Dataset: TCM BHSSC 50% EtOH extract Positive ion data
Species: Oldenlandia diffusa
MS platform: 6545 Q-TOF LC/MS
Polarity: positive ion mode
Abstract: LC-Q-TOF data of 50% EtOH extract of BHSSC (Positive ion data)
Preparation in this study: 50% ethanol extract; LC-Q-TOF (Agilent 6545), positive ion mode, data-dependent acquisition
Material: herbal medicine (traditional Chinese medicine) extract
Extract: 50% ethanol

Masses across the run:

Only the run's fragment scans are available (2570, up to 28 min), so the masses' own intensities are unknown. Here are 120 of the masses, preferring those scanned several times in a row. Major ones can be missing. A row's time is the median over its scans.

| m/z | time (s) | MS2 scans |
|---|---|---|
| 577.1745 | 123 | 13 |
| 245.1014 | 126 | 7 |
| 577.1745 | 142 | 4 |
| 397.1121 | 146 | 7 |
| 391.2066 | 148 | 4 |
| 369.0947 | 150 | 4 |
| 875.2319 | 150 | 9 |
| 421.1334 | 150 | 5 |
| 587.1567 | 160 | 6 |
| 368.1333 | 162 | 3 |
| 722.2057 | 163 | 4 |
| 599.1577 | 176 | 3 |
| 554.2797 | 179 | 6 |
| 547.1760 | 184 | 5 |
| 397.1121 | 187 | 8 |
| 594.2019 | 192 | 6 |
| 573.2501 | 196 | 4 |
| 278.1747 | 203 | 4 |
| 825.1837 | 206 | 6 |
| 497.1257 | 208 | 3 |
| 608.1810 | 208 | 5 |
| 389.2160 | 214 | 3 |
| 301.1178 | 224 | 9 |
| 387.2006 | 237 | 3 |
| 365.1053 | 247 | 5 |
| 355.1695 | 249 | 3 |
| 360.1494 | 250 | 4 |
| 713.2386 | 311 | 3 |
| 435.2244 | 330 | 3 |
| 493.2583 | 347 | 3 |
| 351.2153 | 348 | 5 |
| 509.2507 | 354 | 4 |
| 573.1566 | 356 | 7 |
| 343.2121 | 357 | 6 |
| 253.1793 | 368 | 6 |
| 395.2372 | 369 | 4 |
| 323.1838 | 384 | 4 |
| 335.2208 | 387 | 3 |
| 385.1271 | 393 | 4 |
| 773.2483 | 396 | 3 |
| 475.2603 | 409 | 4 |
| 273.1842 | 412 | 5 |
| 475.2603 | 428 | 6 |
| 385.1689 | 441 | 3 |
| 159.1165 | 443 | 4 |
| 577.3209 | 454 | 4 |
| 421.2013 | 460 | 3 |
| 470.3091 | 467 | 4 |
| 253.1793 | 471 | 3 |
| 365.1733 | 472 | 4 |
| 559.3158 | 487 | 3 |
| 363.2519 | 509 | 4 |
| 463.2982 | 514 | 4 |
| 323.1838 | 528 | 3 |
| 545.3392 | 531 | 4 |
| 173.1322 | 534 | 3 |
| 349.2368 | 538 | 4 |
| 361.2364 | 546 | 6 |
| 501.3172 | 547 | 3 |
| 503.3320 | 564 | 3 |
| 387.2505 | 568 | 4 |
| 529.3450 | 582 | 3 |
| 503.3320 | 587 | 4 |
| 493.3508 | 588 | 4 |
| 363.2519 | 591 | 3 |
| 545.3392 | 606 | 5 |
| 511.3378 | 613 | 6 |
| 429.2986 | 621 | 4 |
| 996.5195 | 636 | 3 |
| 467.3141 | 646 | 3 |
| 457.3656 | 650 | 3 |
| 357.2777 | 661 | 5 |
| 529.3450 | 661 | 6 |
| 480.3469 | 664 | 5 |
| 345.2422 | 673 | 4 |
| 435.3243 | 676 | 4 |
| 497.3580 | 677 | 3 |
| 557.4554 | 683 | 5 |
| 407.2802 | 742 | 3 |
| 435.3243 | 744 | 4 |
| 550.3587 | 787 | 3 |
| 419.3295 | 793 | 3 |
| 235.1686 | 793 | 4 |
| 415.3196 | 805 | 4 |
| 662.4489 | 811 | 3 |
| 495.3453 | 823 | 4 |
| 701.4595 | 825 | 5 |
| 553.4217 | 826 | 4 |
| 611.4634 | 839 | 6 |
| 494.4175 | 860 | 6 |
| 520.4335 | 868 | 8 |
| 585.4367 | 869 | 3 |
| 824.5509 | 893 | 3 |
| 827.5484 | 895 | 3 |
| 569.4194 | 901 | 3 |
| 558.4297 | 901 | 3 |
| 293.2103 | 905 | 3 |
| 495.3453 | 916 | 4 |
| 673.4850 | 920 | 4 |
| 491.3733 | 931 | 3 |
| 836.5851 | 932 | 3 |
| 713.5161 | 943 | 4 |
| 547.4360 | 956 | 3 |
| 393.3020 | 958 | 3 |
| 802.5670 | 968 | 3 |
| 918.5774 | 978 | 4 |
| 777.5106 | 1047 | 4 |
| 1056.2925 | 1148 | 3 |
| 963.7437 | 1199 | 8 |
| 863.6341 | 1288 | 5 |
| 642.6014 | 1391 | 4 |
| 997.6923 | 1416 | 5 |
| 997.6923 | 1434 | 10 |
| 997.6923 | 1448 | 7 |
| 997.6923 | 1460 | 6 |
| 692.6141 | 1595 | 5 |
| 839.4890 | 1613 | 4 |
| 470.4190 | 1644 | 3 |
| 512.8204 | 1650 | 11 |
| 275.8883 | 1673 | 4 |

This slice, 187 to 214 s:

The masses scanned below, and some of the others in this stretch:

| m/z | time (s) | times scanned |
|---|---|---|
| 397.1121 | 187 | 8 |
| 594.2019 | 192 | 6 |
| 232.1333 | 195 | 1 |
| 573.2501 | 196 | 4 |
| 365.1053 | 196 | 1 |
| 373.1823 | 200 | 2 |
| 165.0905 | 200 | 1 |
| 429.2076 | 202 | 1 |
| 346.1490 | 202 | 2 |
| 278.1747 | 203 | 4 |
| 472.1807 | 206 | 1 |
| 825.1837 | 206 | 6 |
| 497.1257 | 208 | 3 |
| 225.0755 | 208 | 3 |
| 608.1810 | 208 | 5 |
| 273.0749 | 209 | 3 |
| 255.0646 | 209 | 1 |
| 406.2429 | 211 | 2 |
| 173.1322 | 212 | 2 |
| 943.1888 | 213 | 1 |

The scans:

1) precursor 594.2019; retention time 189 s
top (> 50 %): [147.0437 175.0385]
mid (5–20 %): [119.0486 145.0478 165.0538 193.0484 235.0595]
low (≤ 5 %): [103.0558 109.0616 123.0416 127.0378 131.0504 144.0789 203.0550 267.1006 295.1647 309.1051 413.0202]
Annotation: Ion C24H36NO16+, likely [M+NH4]+ of C24H32O16; structure open.
Peaks: m/z 119.0486 C8H7O+ | m/z 145.0478 C6H9O4+ | m/z 147.0437 C9H7O2+ | m/z 165.0538 C9H9O3+ | m/z 175.0385 C10H7O3+ | m/z 193.0484 C10H9O4+ | m/z 235.0595 C12H11O5+

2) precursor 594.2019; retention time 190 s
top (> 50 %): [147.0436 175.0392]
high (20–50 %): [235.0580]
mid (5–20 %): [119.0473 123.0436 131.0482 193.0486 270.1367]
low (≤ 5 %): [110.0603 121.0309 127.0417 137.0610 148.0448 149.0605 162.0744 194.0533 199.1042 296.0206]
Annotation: Ion C24H36NO16+, likely [M+NH4]+ of C24H32O16; structure open.
Peaks: m/z 119.0473 C8H7O+ | m/z 123.0436 C7H7O2+ | m/z 131.0482 C9H7O+ | m/z 147.0436 C9H7O2+ | m/z 175.0392 C10H7O3+ | m/z 193.0486 C10H9O4+ | m/z 235.0580 C12H11O5+

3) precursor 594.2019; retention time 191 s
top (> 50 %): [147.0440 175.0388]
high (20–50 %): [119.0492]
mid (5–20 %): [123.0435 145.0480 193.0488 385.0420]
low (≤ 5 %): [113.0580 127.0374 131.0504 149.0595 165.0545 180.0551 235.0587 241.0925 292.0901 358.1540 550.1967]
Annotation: Ion C24H36NO16+, likely [M+NH4]+ of C24H32O16; structure open.
Peaks: m/z 119.0492 C8H7O+ | m/z 123.0435 C7H7O2+ | m/z 127.0374 C6H7O3+ | m/z 145.0480 C6H9O4+ | m/z 147.0440 C9H7O2+ | m/z 175.0388 C10H7O3+ | m/z 193.0488 C10H9O4+

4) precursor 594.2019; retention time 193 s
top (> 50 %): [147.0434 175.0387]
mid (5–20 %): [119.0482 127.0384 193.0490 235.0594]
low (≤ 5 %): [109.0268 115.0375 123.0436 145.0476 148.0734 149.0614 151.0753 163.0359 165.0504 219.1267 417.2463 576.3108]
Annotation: Ion C24H36NO16+, likely [M+NH4]+ of C24H32O16; structure open.
Peaks: m/z 119.0482 C8H7O+ | m/z 127.0384 C6H7O3+ | m/z 147.0434 C9H7O2+ | m/z 175.0387 C10H7O3+ | m/z 193.0490 C10H9O4+ | m/z 235.0594 C12H11O5+

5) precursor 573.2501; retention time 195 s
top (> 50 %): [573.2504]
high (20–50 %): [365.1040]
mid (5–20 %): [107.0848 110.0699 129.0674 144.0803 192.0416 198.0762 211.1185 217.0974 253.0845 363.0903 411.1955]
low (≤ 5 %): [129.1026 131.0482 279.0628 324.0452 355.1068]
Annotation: Losses from the precursor: C6H10O5 to 411.1955. By mass alone: 144.0803 C10H10N+.

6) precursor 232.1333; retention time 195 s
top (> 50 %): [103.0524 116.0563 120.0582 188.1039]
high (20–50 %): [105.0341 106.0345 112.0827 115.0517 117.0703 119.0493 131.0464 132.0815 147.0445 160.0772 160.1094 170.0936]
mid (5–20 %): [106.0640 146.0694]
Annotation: Ion C14H18NO2+, likely [M+H]+ of C14H17NO2; structure open.

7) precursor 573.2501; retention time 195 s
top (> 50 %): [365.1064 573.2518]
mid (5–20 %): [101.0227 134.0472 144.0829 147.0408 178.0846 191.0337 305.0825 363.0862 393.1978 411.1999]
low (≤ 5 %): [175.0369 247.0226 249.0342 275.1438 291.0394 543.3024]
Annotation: Tentative composition C25H42NaO13+.
Peaks: m/z 101.0227 C4H5O3+ | m/z 147.0408 C7H8NaO2+ | m/z 191.0337 C10H7O4+ | m/z 363.0862 C12H20NaO11+ | m/z 573.2518 precursor

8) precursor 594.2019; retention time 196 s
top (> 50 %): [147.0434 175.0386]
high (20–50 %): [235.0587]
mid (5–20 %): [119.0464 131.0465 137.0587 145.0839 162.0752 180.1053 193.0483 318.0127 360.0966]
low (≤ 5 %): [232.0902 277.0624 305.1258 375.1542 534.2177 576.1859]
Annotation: Ion C24H36NO16+, likely [M+NH4]+ of C24H32O16; structure open.
Peaks: m/z 137.0587 C8H9O2+ | m/z 147.0434 C9H7O2+ | m/z 162.0752 C6H12NO4+ | m/z 175.0386 C10H7O3+ | m/z 193.0483 C10H9O4+ | m/z 235.0587 C12H11O5+ | m/z 576.1859 C24H34NO15+ loss of H2O

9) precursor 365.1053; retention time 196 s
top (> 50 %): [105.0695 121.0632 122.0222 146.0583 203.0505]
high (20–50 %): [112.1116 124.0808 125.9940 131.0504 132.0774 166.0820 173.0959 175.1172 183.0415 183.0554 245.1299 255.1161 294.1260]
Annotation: Losses from the precursor: C6H10O5 to 203.0505. By mass alone: 112.1116 C7H14N+, 105.0695 C8H9+.

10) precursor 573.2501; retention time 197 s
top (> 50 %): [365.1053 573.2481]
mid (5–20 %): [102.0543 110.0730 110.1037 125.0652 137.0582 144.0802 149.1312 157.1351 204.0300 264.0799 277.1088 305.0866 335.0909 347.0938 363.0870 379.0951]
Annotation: By mass alone: 144.0802 C10H10N+, 102.0543 C4H8NO2+.

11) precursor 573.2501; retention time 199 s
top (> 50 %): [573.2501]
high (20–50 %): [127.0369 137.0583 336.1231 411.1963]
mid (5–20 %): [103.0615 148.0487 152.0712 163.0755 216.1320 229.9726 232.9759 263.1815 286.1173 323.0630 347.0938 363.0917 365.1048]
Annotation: Losses from the precursor: C6H10O5 to 411.1963. By mass alone: 152.0712 C8H10NO2+.

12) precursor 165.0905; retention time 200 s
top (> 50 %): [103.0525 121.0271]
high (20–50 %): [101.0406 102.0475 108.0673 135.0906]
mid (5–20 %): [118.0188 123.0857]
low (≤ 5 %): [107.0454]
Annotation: Ion C10H13O2+, likely [M+H]+ of C10H12O2; structure open.

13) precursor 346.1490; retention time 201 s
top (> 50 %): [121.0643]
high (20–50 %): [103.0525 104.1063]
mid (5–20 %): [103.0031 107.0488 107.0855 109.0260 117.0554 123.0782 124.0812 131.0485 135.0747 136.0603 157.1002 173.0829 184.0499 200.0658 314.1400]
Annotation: By mass alone: 107.0855 C8H11+, 104.1063 C5H14NO+, 103.0031 C3H3O4+. Often a marker: 104.1063 (choline); isomers are possible.

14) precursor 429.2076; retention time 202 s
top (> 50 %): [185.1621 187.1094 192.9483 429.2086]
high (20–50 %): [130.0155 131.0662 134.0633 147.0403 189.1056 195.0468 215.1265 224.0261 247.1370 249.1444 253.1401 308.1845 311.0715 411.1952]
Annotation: Losses from the precursor: H2O to 411.1952, C6H12O6 to 249.1444.

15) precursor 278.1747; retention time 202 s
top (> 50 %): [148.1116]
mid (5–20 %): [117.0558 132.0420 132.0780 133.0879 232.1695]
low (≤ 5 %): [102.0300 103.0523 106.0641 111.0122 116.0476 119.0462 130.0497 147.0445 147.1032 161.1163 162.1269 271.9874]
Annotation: Ion C16H24NO3+, likely [M+H]+ of C16H23NO3; structure open.
Peaks: m/z 106.0641 C7H8N+ | m/z 148.1116 C10H14N+ | m/z 232.1695 C15H22NO+ loss of CH2O2

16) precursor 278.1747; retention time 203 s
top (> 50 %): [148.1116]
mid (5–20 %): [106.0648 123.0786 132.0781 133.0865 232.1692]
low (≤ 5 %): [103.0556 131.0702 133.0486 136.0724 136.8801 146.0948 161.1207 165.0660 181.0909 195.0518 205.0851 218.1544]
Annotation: Ion C16H24NO3+, likely [M+H]+ of C16H23NO3; structure open.
Peaks: m/z 106.0648 C7H8N+ | m/z 123.0786 C8H11O+ | m/z 146.0948 C10H12N+ | m/z 148.1116 C10H14N+ | m/z 232.1692 C15H22NO+ loss of CH2O2

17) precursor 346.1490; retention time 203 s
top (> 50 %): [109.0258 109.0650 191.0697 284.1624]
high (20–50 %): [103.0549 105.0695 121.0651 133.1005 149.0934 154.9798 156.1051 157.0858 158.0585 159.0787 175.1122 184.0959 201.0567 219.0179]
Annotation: Losses from the precursor: C6H10O5 to 184.0959. By mass alone: 133.1005 C10H13+, 105.0695 C8H9+, 103.0549 C8H7+.

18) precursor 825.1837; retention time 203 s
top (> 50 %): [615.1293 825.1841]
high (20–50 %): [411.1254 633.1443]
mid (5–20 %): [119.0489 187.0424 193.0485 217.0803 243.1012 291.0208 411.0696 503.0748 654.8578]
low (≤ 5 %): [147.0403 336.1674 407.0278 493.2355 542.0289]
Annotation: Tentative composition C37H38NaO20+.
Peaks: m/z 119.0489 C8H7O+ | m/z 147.0403 C7H8NaO2+ | m/z 193.0485 C10H9O4+ | m/z 243.1012 C15H15O3+ | m/z 503.0748 C21H20NaO13+ | m/z 825.1841 precursor

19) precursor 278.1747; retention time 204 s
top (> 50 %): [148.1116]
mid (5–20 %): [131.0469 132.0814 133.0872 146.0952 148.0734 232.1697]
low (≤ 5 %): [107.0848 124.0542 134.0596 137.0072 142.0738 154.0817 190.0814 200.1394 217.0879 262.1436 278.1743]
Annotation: Ion C16H24NO3+, likely [M+H]+ of C16H23NO3; structure open.
Peaks: m/z 107.0848 C8H11+ | m/z 132.0814 C9H10N+ | m/z 146.0952 C10H12N+ | m/z 148.1116 C10H14N+ | m/z 232.1697 C15H22NO+ loss of CH2O2 | m/z 278.1743 precursor

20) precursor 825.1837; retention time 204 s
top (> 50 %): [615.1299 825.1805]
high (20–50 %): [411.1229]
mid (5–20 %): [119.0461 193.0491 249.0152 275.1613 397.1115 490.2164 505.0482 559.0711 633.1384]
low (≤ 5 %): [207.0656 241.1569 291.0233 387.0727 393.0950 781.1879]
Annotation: Tentative composition C37H38NaO20+.
Peaks: m/z 119.0461 C6H8NaO+ | m/z 193.0491 C10H9O4+ | m/z 207.0656 C11H11O4+ | m/z 291.0233 C15H8NaO5+ | m/z 505.0482 C18H17O17+ | m/z 781.1879 C36H38NaO18+ loss of CO2 | m/z 825.1805 precursor

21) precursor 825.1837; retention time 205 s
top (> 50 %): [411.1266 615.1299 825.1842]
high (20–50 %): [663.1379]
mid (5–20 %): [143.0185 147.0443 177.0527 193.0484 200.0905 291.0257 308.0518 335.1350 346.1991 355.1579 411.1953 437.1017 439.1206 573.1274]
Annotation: Tentative composition C37H38NaO20+. Class: Flavonoids.
Peaks: m/z 147.0443 C9H7O2+ | m/z 193.0484 C10H9O4+ | m/z 335.1350 C14H23O9+ | m/z 355.1579 C14H27O10+ | m/z 825.1842 precursor

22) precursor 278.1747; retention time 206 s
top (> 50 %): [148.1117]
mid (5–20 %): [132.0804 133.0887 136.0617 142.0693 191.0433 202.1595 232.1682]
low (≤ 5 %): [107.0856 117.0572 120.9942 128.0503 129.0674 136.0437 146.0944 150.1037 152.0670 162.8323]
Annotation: Ion C16H24NO3+, likely [M+H]+ of C16H23NO3; structure open.
Peaks: m/z 128.0503 C9H6N+ | m/z 132.0804 C9H10N+ | m/z 148.1117 C10H14N+ | m/z 202.1595 C14H20N+ loss of C2H4O3 | m/z 232.1682 C15H22NO+ loss of CH2O2

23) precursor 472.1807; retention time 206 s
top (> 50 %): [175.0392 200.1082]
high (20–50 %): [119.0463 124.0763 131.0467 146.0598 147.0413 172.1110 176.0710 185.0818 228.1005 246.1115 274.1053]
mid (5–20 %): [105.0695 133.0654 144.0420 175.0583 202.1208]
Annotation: Tentative composition C21H30NO11+.
Peaks: m/z 105.0695 C8H9+ | m/z 124.0763 C7H10NO+ | m/z 133.0654 C9H9O+ | m/z 146.0598 C9H8NO+ | m/z 172.1110 C12H14N+ | m/z 175.0392 C10H7O3+ | m/z 175.0583 C7H11O5+ | m/z 176.0710 C10H10NO2+ | m/z 185.0818 C9H13O4+ | m/z 202.1208 C13H16NO+ | m/z 228.1005 C14H14NO2+ | m/z 246.1115 C14H16NO3+ | m/z 274.1053 C15H16NO4+

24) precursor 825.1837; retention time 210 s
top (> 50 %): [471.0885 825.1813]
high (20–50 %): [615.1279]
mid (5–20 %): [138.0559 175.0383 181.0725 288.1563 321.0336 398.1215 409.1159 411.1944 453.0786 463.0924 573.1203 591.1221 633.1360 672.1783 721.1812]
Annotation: Tentative composition C37H38NaO20+.
Peaks: m/z 175.0383 C10H7O3+ | m/z 825.1813 precursor

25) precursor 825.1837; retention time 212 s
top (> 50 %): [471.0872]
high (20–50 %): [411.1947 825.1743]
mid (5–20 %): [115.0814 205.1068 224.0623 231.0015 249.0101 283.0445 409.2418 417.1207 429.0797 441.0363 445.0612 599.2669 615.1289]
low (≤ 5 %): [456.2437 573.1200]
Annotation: Tentative composition C34H42KO21+. This ion alone may not settle the call.
Peaks: m/z 205.1068 C9H17O5+ | m/z 283.0445 C12H11O8+ | m/z 825.1743 precursor

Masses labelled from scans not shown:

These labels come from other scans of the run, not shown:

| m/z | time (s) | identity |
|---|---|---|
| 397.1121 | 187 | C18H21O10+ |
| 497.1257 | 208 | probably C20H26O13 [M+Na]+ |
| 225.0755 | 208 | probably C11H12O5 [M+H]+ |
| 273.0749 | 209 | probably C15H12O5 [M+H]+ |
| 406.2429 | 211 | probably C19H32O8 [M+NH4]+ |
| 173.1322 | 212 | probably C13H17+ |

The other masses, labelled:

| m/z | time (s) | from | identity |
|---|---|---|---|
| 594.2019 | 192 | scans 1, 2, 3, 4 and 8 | probably C24H32O16 [M+NH4]+ |
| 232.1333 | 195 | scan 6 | probably C14H17NO2 [M+H]+ |
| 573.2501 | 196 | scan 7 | tentatively C25H42NaO13+ |
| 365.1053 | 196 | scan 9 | not assigned |
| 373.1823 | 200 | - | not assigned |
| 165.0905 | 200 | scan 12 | probably C10H12O2 [M+H]+ |
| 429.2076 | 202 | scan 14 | not assigned |
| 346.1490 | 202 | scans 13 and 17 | not assigned |
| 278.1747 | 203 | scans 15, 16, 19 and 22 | probably C16H23NO3 [M+H]+ |
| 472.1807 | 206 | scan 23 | tentatively C21H30NO11+ |
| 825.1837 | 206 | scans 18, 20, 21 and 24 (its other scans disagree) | tentatively C37H38NaO20+ |
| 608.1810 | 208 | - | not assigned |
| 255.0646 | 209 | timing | probably [M+H-H2O]+ of the molecule that gives 273.0749 (C15H12O5) |
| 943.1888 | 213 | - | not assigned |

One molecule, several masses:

- At 209 s, 2 masses probably come from one molecule, C15H12O5: 273.0749 [M+H]+ and 255.0646 [M+H-H2O]+.